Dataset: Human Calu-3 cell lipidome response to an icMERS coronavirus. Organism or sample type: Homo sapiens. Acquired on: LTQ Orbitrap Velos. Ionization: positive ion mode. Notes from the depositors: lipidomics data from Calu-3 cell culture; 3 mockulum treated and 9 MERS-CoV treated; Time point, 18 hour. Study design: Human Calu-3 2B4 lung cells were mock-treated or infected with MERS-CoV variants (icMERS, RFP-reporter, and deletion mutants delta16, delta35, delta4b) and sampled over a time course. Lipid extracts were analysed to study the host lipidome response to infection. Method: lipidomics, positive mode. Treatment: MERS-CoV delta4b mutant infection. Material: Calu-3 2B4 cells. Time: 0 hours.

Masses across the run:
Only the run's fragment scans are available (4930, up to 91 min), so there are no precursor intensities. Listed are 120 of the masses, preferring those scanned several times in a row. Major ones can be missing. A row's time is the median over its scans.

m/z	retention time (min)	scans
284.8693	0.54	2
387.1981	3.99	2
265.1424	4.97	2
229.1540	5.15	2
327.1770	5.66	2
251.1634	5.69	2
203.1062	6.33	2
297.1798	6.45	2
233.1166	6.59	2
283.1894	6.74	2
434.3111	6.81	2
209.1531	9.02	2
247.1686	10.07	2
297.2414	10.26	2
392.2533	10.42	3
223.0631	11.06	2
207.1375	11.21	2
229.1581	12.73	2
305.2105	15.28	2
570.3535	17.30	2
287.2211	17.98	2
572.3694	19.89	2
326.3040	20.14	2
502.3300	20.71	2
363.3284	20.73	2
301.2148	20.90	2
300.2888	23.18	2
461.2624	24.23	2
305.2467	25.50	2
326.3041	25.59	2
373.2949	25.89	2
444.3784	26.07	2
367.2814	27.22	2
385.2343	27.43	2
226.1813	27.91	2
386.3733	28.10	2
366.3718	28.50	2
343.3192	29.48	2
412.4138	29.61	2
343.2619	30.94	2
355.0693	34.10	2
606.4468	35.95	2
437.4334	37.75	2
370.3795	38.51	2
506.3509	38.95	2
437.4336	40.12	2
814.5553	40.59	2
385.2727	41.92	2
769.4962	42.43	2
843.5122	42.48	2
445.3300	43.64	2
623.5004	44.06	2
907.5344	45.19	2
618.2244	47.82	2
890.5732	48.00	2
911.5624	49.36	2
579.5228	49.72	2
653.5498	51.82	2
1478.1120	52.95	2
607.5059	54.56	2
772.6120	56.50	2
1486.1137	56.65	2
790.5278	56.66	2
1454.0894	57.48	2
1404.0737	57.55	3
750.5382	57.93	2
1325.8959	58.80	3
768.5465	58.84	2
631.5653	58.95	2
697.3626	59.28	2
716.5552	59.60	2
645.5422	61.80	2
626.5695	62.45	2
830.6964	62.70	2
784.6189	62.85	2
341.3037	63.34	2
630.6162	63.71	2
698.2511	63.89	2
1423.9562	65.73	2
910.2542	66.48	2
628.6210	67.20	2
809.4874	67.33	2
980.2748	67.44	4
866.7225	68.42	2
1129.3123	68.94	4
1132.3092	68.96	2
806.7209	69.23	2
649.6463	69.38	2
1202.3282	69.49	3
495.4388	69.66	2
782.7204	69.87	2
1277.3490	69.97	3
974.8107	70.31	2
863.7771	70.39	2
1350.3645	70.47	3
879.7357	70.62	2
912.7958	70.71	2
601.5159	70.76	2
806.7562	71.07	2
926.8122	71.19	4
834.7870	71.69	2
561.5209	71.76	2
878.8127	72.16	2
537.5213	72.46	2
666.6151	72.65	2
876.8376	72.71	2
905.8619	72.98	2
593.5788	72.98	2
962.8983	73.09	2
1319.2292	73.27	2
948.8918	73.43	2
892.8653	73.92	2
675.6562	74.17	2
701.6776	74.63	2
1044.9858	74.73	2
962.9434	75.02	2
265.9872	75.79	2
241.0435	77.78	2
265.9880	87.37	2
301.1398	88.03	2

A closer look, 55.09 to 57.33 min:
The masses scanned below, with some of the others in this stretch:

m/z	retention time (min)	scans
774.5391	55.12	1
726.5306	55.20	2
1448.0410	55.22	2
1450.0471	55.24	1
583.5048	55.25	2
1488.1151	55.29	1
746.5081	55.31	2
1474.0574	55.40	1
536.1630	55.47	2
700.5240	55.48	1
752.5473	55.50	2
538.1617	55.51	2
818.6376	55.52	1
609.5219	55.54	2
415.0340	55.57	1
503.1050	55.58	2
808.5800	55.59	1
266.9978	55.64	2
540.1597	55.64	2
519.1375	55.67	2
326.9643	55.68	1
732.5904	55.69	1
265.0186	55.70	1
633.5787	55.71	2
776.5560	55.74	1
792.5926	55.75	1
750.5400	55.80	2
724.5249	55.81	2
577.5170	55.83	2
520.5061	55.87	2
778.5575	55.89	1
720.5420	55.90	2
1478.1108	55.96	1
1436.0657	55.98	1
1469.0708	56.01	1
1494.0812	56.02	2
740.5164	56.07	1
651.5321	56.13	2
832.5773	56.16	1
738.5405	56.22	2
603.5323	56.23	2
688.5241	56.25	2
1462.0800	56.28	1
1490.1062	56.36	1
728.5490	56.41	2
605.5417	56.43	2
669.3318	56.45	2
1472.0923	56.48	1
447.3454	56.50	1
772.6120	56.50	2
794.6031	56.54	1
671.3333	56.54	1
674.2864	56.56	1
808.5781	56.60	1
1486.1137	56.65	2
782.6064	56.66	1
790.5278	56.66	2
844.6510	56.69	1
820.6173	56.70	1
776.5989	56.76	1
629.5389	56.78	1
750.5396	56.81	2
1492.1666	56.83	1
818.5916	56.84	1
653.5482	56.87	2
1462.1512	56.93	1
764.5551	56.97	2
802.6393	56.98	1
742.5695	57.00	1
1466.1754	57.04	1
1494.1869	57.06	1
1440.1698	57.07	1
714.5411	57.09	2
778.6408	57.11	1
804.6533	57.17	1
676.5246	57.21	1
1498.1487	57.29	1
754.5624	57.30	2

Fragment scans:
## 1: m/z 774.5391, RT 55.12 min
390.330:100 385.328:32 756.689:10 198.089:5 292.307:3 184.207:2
The ion is C45H77NO7P+. Confidence 0.96. Class: Glycerophospholipids. This scan alone may not settle the call.

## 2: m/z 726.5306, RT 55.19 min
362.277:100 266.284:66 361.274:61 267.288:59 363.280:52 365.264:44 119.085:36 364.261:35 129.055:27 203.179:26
Small ions: 129.055 C6H9O3+, 119.085 C9H11+.

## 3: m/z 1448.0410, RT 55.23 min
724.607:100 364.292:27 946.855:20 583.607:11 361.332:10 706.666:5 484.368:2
The ion is C82H149N2O14P2+. Another ion of the same compound would help confirm this. Some main peaks are unassigned, so the spectrum may be mixed.

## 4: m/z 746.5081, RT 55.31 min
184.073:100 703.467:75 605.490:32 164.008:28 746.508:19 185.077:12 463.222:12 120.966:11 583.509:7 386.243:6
Ion formula probably C41H74NNaO7P+. Confidence 0.71. Class: Glycerophospholipids. This scan alone may not settle the call.

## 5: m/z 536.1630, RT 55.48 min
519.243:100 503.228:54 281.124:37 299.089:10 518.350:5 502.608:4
Likely siloxane background ion. This scan alone may not settle the call. Confidence 0.93.

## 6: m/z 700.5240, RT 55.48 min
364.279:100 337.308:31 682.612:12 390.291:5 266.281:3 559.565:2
The ion is C39H75NO7P+. This scan alone may not settle the call.

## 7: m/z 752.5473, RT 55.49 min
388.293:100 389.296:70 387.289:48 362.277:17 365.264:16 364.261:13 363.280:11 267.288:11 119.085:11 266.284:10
Small ions: 119.085 C9H11+.

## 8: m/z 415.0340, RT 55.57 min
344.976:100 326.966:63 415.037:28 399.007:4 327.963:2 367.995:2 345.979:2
Likely inorganic or metal-containing ion. Confidence 0.80.

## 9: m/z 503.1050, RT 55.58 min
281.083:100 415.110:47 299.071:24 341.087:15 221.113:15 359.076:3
Likely siloxane background ion. This scan alone may not settle the call. Confidence 0.93.

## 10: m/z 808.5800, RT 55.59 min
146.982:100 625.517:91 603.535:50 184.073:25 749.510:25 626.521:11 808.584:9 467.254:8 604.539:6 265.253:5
The ion is C44H84NNaO8P+. Confidence 0.95. Class: Glycerophospholipids.

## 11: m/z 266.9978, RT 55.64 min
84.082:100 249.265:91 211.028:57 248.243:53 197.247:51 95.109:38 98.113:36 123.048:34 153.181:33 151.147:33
Likely inorganic or metal-containing ion. This scan alone may not settle the call. Confidence 0.78.

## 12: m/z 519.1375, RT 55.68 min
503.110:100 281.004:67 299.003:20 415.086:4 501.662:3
Likely siloxane background ion. This scan alone may not settle the call. Confidence 0.93.

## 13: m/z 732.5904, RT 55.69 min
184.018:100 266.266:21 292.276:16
Ion formula probably C41H83NO7P+. This scan alone may not settle the call. Some main peaks are unassigned, so the spectrum may be mixed.

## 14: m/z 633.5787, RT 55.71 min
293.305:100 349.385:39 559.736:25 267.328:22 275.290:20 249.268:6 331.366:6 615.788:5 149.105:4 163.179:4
Ion formula probably C41H77O4+. This scan alone may not settle the call. Some main peaks are unassigned, so the spectrum may be mixed.

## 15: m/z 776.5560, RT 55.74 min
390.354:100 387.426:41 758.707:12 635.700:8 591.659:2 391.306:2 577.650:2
Ion formula probably C45H79NO7P+. This scan alone may not settle the call.

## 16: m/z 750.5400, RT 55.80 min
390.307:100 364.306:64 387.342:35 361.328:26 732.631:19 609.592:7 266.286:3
Ion formula probably C43H77NO7P+. This scan alone may not settle the call.

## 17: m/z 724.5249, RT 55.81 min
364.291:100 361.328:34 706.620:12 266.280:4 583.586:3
Ion formula probably C41H75NO7P+. This scan alone may not settle the call.

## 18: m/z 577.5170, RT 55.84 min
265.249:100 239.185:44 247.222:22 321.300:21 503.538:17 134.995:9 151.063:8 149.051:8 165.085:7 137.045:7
Ion formula probably C37H69O4+. This scan alone may not settle the call. Some main peaks are unassigned, so the spectrum may be mixed.

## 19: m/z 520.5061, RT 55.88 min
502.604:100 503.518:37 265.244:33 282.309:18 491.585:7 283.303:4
The ion is C34H66NO2+. This scan alone may not settle the call. Some main peaks are unassigned, so the spectrum may be mixed.

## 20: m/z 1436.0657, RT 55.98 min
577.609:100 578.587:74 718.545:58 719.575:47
Ion formula probably C78H153N2O16P2+. Another ion of the same compound would help confirm this. Some main peaks are unassigned, so the spectrum may be mixed.

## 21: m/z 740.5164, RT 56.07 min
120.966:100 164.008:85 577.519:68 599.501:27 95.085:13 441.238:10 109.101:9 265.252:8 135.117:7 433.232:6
The ion is C39H76NNaO8P+. Confidence 0.93. Class: Glycerophospholipids.

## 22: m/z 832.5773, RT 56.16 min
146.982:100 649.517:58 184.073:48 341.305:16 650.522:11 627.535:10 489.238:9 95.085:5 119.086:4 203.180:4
Likely formula C46H84NO8P ([M+Na]+, ion C46H84NNaO8P+). Confidence 0.73. Class: Glycerophospholipids.

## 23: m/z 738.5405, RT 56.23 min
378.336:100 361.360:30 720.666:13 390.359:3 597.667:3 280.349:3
The ion is C42H77NO7P+. Confidence 0.97. Class: Glycerophospholipids. This scan alone may not settle the call.

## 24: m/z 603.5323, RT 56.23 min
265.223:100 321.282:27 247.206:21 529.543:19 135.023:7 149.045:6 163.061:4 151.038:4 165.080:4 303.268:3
The ion is C39H71O4+. This scan alone may not settle the call. Some main peaks are unassigned, so the spectrum may be mixed.

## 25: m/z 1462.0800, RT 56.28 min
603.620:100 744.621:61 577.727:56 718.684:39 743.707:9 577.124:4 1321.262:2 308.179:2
Ion formula probably C78H156N2NaO16P2+. Another ion of the same compound would help confirm this. Some main peaks are unassigned, so the spectrum may be mixed.

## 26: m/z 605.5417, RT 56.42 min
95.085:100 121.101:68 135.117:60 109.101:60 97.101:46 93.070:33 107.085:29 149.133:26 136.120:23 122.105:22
Small ions: 135.117 C10H15+, 121.101 C9H13+, 109.101 C8H13+, 97.101 C7H13+, 95.085 C7H11+.

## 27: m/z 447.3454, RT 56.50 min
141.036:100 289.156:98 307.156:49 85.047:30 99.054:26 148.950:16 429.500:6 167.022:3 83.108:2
Ion formula probably C28H47O4+. This scan alone may not settle the call. Some main peaks are unassigned, so the spectrum may be mixed.

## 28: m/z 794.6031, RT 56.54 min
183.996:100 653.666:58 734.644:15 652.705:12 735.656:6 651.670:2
Ion formula probably C46H85NO7P+. This scan alone may not settle the call.

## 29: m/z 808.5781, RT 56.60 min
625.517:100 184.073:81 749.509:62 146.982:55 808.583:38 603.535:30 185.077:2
Ion formula probably C44H84NNaO8P+. Confidence 0.77. Class: Glycerophospholipids.

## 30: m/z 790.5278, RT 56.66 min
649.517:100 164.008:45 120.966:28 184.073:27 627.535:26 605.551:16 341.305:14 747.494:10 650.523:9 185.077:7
Likely formula C43H78NO8P ([M+Na]+, ion C43H78NNaO8P+). Confidence 0.81. Class: Glycerophospholipids.

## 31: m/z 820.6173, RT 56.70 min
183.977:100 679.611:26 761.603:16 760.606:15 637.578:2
Ion formula probably C48H87NO7P+. This scan alone may not settle the call. Confidence 0.70.

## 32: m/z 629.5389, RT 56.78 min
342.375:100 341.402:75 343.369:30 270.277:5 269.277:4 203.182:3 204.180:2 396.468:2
Ion formula probably C41H71O4+. What was isolated is the M+2 isotope of that ion.

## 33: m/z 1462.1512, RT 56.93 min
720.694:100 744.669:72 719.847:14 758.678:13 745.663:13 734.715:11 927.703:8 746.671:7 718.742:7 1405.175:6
Ion formula probably C80H164N2NaO14P2+. Another ion of the same compound would help confirm this. Some main peaks are unassigned, so the spectrum may be mixed.

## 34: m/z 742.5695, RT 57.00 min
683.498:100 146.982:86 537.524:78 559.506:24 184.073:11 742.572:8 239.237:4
Ion formula probably C40H82NNaO7P+. Confidence 0.71. Class: Glycerophospholipids.

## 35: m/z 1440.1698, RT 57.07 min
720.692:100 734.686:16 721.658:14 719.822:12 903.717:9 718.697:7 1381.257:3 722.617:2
Ion formula probably C80H165N2O14P2+. Another ion of the same compound would help confirm this. Some main peaks are unassigned, so the spectrum may be mixed.

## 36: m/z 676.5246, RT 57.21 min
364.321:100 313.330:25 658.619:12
[M+H]+ of PE O-32:1, C37H74NO7P. This scan alone may not settle the call. Confidence 0.91.

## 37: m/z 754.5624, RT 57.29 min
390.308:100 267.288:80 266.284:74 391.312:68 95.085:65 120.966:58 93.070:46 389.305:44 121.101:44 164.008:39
Small ions: 121.101 C9H13+, 95.085 C7H11+, 93.070 C7H9+.

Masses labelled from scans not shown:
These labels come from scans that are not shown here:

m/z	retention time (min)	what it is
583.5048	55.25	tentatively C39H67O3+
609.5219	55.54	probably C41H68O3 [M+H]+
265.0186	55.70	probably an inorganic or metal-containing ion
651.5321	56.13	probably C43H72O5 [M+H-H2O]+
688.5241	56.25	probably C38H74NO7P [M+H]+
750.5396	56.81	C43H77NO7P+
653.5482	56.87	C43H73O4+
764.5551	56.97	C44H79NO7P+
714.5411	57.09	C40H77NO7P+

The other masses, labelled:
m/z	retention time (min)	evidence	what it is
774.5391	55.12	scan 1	probably C45H77NO7P+
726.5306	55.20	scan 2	unknown
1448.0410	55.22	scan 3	probably C82H149N2O14P2+ (the spectrum may be mixed)
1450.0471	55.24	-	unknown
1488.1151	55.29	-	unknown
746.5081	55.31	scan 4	tentatively C41H74NNaO7P+
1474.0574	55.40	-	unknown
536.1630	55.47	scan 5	probably a siloxane background ion
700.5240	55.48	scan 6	probably C39H75NO7P+
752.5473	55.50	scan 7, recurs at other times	unknown (perhaps background, or a peak's tail)
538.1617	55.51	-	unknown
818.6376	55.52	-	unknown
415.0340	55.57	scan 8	probably an inorganic or metal-containing ion
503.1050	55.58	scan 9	probably a siloxane background ion
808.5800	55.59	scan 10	C44H84NNaO8P+
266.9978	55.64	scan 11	probably an inorganic or metal-containing ion
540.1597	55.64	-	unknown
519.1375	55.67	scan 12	probably a siloxane background ion
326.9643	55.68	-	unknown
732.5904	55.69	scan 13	tentatively C41H83NO7P+ (the spectrum may be mixed)
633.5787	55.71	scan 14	tentatively C41H77O4+ (the spectrum may be mixed)
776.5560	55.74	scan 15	tentatively C45H79NO7P+
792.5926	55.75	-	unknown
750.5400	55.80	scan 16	tentatively C43H77NO7P+
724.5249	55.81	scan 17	tentatively C41H75NO7P+
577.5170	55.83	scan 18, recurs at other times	tentatively C37H69O4+ (the spectrum may be mixed) (perhaps background, or a peak's tail)
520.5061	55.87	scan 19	probably C34H66NO2+ (the spectrum may be mixed)
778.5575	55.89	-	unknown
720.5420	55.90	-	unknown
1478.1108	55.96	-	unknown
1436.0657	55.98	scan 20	tentatively C78H153N2O16P2+ (the spectrum may be mixed)
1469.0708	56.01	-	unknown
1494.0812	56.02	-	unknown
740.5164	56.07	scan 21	C39H76NNaO8P+
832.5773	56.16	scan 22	probably C46H84NO8P [M+Na]+
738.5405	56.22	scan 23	probably C42H77NO7P+
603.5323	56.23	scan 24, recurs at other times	probably C39H71O4+ (the spectrum may be mixed) (perhaps background, or a peak's tail)
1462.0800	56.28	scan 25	tentatively C78H156N2NaO16P2+ (the spectrum may be mixed)
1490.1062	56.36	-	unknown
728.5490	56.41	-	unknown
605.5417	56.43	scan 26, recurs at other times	unknown (perhaps background, or a peak's tail)
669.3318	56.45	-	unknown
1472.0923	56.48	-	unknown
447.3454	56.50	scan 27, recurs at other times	tentatively C28H47O4+ (the spectrum may be mixed) (perhaps background, or a peak's tail)
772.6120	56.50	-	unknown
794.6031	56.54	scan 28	tentatively C46H85NO7P+
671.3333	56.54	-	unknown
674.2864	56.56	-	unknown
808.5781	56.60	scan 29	tentatively C44H84NNaO8P+
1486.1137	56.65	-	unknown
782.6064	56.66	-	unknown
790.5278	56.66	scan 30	probably C43H78NO8P [M+Na]+
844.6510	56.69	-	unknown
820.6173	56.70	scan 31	tentatively C48H87NO7P+
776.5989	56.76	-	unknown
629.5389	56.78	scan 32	perhaps an isotope peak of C41H71O4+
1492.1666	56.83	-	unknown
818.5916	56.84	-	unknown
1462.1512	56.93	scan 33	tentatively C80H164N2NaO14P2+ (the spectrum may be mixed)
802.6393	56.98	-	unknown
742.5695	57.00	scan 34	tentatively C40H82NNaO7P+
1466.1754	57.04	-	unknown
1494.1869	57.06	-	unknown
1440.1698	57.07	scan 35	tentatively C80H165N2O14P2+ (the spectrum may be mixed)
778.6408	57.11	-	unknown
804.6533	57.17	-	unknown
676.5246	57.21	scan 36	likely PE O-32:1, C37H74NO7P [M+H]+
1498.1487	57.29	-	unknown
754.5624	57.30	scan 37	unknown